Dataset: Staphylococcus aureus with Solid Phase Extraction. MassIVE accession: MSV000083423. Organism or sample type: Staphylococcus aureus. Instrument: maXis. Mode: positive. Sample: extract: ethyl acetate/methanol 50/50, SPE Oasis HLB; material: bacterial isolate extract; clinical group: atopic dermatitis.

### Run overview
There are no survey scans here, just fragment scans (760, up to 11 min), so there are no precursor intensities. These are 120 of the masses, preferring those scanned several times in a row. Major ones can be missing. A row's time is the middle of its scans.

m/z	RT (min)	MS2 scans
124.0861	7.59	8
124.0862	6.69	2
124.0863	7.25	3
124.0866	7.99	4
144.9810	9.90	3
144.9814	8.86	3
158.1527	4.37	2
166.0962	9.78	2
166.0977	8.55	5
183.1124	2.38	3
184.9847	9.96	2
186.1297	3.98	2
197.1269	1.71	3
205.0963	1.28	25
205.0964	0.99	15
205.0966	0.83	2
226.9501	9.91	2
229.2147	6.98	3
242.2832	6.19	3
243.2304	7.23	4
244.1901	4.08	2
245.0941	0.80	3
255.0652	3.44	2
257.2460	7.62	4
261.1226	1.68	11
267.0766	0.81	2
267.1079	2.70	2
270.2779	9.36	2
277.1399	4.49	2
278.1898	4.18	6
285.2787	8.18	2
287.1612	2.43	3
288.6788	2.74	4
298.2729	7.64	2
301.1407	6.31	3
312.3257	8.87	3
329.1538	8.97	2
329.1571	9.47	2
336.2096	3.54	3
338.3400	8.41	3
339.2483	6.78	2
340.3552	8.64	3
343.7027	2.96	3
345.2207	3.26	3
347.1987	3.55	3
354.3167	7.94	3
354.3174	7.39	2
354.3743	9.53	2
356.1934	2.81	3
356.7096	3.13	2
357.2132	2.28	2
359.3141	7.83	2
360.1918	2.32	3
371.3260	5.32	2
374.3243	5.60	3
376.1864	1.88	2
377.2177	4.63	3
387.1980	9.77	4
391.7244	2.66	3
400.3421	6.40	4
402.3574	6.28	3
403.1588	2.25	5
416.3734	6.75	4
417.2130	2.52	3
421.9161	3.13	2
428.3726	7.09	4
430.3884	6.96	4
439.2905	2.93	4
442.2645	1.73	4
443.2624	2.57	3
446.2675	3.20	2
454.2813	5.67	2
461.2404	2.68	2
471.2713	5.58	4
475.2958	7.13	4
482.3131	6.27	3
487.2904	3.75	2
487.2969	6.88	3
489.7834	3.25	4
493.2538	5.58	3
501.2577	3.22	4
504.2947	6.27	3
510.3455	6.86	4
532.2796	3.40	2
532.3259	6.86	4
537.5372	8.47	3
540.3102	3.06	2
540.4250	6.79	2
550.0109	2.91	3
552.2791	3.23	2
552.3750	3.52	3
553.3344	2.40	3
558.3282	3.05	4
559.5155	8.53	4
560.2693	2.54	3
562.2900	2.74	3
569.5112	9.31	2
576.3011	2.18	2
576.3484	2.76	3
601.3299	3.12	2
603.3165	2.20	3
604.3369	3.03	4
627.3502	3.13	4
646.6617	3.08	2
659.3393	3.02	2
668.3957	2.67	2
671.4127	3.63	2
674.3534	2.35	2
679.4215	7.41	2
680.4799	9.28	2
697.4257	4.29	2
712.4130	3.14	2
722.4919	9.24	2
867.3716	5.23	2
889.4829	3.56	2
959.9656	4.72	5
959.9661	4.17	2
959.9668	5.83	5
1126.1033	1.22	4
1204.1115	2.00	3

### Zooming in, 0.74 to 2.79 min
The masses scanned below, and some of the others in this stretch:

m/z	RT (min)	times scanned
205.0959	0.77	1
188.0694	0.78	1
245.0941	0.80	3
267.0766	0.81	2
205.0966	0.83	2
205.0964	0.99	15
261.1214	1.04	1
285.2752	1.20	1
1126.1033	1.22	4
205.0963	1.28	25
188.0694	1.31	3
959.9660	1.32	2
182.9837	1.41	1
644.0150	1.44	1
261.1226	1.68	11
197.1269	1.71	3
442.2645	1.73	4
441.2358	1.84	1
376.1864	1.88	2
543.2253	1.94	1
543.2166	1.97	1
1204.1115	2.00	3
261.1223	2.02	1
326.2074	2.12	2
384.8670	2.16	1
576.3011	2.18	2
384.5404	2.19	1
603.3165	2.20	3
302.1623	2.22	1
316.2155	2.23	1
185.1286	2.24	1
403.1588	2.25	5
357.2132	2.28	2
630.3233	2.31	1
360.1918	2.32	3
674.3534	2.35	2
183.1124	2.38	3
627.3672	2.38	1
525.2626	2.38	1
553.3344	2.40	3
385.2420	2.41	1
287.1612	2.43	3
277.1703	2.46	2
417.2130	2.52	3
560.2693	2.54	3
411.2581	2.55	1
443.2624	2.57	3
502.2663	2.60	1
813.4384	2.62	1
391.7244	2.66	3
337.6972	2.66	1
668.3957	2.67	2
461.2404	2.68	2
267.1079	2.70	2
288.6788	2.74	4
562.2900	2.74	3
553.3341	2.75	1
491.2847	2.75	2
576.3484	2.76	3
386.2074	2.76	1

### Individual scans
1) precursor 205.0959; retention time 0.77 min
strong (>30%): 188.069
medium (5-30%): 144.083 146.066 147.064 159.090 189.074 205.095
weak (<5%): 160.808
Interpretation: Tentatively Tryptophan, NC(Cc1c[nH]c2ccccc12)C(=O)O (C11H12N2O2, [M+H]+). Confidence 0.69. Class: Indoles and derivatives. This scan alone may not settle the call.
Chance of each structure for C11H12N2O2 [M+H]+: 0.69 Tryptophan, NC(Cc1c[nH]c2ccccc12)C(=O)O | 0.04 2-(1H-indol-3-ylmethylamino)acetic acid, O=C(O)CNCc1c[nH]c2ccccc12 | 0.27 not listed

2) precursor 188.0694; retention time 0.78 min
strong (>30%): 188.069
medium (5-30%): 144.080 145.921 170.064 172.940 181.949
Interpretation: Comes out with scan 1, and the two masses fit one molecule, C11H12N2O2, as [M+H]+ there and [M+H-NH3]+ here. So this ion is probably C11H10NO2+.

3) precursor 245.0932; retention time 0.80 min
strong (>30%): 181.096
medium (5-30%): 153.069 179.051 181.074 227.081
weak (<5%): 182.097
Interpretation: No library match. Ranked ion formulas (unconfirmed): C13H13N2O3+, score 0.34; C10H17N2O3S+, score 0.29. Neutral losses: H2O to 227.081.

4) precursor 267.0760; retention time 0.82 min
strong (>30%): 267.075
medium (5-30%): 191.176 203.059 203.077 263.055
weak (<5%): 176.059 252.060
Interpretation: Ion C10H16N2NaO3S+, likely [M+Na]+ of C10H16N2O3S; structure open. Another ion of the same compound would help confirm this. Confidence 0.79.

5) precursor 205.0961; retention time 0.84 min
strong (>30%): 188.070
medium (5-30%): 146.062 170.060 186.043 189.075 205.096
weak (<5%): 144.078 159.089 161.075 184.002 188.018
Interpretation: [M+H]+ of C11H12N2O2, probably Tryptophan, NC(Cc1c[nH]c2ccccc12)C(=O)O. Confidence 0.87. Class: Indoles and derivatives. This scan alone may not settle the call.
Chance of each structure for C11H12N2O2 [M+H]+: 0.87 Tryptophan, NC(Cc1c[nH]c2ccccc12)C(=O)O | 0.13 not listed

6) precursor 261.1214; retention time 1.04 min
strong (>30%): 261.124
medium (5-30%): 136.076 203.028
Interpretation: Ion formula probably C14H17N2O3+. This scan alone may not settle the call. Confidence 0.90.

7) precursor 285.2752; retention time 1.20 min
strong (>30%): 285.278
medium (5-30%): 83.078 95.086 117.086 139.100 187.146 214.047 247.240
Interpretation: Ion formula probably C18H37O2+. This scan alone may not settle the call.

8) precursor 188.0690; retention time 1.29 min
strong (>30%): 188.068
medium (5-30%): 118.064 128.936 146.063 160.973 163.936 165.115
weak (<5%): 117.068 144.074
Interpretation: Ion formula probably C11H10NO2+.

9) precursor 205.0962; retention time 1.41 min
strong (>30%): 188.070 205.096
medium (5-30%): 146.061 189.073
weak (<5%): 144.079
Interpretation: [M+H]+ of C11H12N2O2, probably Tryptophan, NC(Cc1c[nH]c2ccccc12)C(=O)O. Confidence 0.72. Class: Indoles and derivatives. This scan alone may not settle the call.
Chance of each structure for C11H12N2O2 [M+H]+: 0.72 Tryptophan, NC(Cc1c[nH]c2ccccc12)C(=O)O | 0.28 not listed

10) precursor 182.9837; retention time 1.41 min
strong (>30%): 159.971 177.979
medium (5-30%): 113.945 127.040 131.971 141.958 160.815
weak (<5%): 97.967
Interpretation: Reads as inorganic or metal-containing ion. Confidence 0.80.

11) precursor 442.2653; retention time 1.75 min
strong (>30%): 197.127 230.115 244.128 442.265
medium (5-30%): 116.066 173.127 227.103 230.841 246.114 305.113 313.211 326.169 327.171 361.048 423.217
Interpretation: Ion C20H36N5O6+, likely [M+H]+ of C20H35N5O6; structure open. This scan alone may not settle the call. Confidence 0.91.
Chance of each structure for C20H35N5O6 [M+H]+: 0.07 CCC(C)C(N)C(=O)NC(C(=O)N1CCCC1C(=O)NC(CC(N)=O)C(=O)O)C(C)C (in silico) | 0.03 CC(C)CC(N)C(=O)NC(C(=O)N1CCCC1C(=O)NC(CC(N)=O)C(=O)O)C(C)C (in silico) | 0.90 not listed

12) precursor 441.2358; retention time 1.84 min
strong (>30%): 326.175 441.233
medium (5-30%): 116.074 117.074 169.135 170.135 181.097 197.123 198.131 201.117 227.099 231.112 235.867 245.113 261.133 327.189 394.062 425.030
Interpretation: Ion C20H33N4O7+, likely [M+H]+ of C20H32N4O7; structure open. This scan alone may not settle the call. Confidence 0.86.

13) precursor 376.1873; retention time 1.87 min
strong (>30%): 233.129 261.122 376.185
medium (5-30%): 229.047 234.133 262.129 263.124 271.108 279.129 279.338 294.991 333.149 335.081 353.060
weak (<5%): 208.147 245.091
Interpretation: [M+H]+ of C19H25N3O5; a weak lead is Pro-Tyr-Pro, O=C(NC(Cc1ccc(O)cc1)C(=O)N1CCCC1C(=O)O)C1CCCN1 or something close to it. Confidence 0.69.

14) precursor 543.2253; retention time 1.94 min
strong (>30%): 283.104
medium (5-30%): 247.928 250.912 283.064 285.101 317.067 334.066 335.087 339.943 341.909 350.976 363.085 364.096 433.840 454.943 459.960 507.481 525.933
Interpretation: Ion formula C28H32N4NaO6+; adduct and structure open. This scan alone may not settle the call. Confidence 0.91.

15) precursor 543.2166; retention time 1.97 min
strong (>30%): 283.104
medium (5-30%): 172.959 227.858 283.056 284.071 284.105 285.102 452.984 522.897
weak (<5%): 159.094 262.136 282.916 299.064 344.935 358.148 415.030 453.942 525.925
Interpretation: Ion formula C28H32N4NaO6+; adduct and structure open. This scan alone may not settle the call. Confidence 0.95.

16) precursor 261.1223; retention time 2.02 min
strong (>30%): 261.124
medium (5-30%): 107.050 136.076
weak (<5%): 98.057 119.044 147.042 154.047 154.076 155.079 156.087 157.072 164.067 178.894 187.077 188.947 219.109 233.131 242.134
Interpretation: Likely cyclo(tyrosyl-prolyl), O=C1NC(Cc2ccc(O)cc2)C(=O)N2CCCC12 or a close isomer (C14H16N2O3, [M+H]+). Confidence 0.85. Class: Carboxylic acids and derivatives. This scan alone may not settle the call.

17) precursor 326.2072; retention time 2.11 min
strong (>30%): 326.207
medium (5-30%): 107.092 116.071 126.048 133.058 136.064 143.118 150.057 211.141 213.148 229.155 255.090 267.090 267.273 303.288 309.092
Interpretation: Ion formula probably C16H28N3O4+. This scan alone may not settle the call.

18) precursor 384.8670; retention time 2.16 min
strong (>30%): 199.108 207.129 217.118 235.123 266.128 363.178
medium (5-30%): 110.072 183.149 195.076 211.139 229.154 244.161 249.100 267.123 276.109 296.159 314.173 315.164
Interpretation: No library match. No formula scored well.

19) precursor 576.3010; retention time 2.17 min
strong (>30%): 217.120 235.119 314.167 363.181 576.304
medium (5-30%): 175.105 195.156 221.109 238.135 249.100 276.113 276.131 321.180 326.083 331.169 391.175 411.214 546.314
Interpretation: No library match. No formula scored well.

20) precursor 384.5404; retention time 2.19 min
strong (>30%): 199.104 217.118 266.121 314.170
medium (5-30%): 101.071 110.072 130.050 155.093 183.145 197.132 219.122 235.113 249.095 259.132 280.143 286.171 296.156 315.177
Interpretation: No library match. No formula scored well. Small ions: 101.071 C4H9N2O+.

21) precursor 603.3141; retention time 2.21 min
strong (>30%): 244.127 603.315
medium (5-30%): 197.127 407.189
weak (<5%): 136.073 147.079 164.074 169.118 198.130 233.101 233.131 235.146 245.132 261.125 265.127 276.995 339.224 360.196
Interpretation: Likely CC(C)C(N)C(=O)N1CCCC1C(=O)NC(Cc1ccc(O)cc1)C(=O)N1CCCC1C(=O)NC(CCC(N)=O)C(=O)O or a close isomer (C29H42N6O8, [M+H]+). Confidence 0.75. Class: Polypeptides.

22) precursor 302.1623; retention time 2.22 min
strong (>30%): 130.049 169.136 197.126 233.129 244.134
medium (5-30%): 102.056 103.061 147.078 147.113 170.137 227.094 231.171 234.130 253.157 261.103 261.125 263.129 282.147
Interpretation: Ion formula probably C14H24NO6+. This scan alone may not settle the call. Some main peaks are unassigned, so the spectrum may be mixed.

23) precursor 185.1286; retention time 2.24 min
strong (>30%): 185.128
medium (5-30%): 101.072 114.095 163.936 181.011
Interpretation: Ion formula probably C9H17N2O2+.

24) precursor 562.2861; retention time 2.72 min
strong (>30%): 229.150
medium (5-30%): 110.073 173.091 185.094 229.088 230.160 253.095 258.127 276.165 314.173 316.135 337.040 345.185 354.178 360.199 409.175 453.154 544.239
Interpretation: Ion C24H44N5O8S+, likely [M+H]+ of C24H43N5O8S; structure open. This scan alone may not settle the call. Confidence 0.83.

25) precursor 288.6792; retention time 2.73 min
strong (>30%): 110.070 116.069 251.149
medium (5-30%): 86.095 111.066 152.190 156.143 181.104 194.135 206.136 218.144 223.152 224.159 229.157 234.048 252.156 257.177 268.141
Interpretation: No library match. No formula scored well. Small ions: 86.095 C5H12N+.

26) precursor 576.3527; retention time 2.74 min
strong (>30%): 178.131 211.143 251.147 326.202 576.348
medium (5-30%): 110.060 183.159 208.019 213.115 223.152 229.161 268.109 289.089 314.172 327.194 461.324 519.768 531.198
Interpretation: Ion C28H46N7O6+, likely [M+H]+ of C28H45N7O6; structure open. Confidence 0.93. Class: Polypeptides. This scan alone may not settle the call.

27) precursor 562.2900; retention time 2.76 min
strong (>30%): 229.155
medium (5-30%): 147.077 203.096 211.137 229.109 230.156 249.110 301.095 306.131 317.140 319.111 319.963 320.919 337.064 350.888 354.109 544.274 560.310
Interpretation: Ion C24H44N5O8S+, likely [M+H]+ of C24H43N5O8S; structure open. This scan alone may not settle the call. Confidence 0.85.

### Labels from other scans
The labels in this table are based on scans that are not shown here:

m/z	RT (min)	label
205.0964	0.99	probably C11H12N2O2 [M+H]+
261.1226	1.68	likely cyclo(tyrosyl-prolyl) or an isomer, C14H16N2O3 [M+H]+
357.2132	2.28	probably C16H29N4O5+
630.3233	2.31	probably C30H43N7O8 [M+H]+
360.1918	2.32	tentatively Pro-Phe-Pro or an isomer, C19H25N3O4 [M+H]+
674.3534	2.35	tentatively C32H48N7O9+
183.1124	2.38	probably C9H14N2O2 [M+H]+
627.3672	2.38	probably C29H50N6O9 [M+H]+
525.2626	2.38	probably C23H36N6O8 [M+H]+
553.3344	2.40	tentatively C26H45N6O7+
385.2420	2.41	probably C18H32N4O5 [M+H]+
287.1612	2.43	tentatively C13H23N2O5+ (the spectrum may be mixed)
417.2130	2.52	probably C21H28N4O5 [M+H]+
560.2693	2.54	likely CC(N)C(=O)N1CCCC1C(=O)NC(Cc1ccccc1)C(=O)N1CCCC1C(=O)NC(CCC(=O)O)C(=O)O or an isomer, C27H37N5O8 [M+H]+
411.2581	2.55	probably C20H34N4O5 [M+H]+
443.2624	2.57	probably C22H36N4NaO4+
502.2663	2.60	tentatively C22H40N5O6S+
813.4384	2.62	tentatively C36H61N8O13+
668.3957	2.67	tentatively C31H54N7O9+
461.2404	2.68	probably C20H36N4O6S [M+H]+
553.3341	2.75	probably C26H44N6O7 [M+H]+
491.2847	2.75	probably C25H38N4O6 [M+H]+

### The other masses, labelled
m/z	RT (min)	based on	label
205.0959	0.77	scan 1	tentatively Tryptophan, C11H12N2O2 [M+H]+
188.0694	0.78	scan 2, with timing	probably [M+H-NH3]+ of the molecule that gives 205.0966 (likely Tryptophan)
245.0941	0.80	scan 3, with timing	probably [M+H]+ of the molecule that gives 267.0766 (C10H16N2O3S)
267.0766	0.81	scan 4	probably C10H16N2O3S [M+Na]+
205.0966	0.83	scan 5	likely Tryptophan, C11H12N2O2 [M+H]+
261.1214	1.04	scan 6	tentatively C14H17N2O3+
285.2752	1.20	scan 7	tentatively C18H37O2+
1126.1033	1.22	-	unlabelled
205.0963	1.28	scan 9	likely Tryptophan, C11H12N2O2 [M+H]+
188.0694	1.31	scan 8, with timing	probably [M+H-NH3]+ of the molecule that gives 205.0963 (likely Tryptophan)
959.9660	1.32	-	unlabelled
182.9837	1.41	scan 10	probably an inorganic or metal-containing ion
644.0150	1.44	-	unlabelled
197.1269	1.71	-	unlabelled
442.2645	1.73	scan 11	probably C20H35N5O6 [M+H]+
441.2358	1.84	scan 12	probably C20H32N4O7 [M+H]+
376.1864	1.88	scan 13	tentatively Pro-Tyr-Pro or an isomer, C19H25N3O5 [M+H]+
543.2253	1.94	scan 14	probably C28H32N4NaO6+
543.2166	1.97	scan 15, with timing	probably [2M+Na]+ of the molecule that gives 261.1223 (likely cyclo(tyrosyl-prolyl) or an isomer)
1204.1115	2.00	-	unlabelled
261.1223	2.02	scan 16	likely cyclo(tyrosyl-prolyl) or an isomer, C14H16N2O3 [M+H]+
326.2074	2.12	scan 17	tentatively C16H28N3O4+
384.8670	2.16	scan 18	unlabelled
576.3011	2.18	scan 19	unlabelled
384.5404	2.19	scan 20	unlabelled
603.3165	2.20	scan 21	likely CC(C)C(N)C(=O)N1CCCC1C(=O)NC(Cc1ccc(O)cc1)C(=O)N1CCCC1C(=O)NC(CCC(N)=O)C(=O)O or an isomer, C29H42N6O8 [M+H]+
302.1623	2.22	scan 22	tentatively C14H24NO6+ (the spectrum may be mixed)
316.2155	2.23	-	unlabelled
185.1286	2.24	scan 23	tentatively C9H17N2O2+
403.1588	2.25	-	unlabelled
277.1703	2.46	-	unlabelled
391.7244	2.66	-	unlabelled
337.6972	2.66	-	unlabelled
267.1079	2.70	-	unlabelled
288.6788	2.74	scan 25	unlabelled
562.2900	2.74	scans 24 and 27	probably C24H43N5O8S [M+H]+
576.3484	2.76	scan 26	probably C28H45N7O6 [M+H]+
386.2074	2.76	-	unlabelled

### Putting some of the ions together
- At 0.81 min, 2 masses probably come from one molecule, C10H16N2O3S: 267.0766 [M+Na]+ and 245.0941 [M+H]+.
- At 0.83 min, 2 masses probably come from one molecule, likely Tryptophan (C11H12N2O2): 205.0966 [M+H]+ and 188.0694 [M+H-NH3]+.
- At 1.28 min, 2 masses probably come from one molecule, likely Tryptophan (C11H12N2O2): 205.0963 [M+H]+ and 188.0694 [M+H-NH3]+.
- At 2.02 min, 2 masses probably come from one molecule, likely cyclo(tyrosyl-prolyl) or an isomer (C14H16N2O3): 261.1223 [M+H]+ and 543.2166 [2M+Na]+.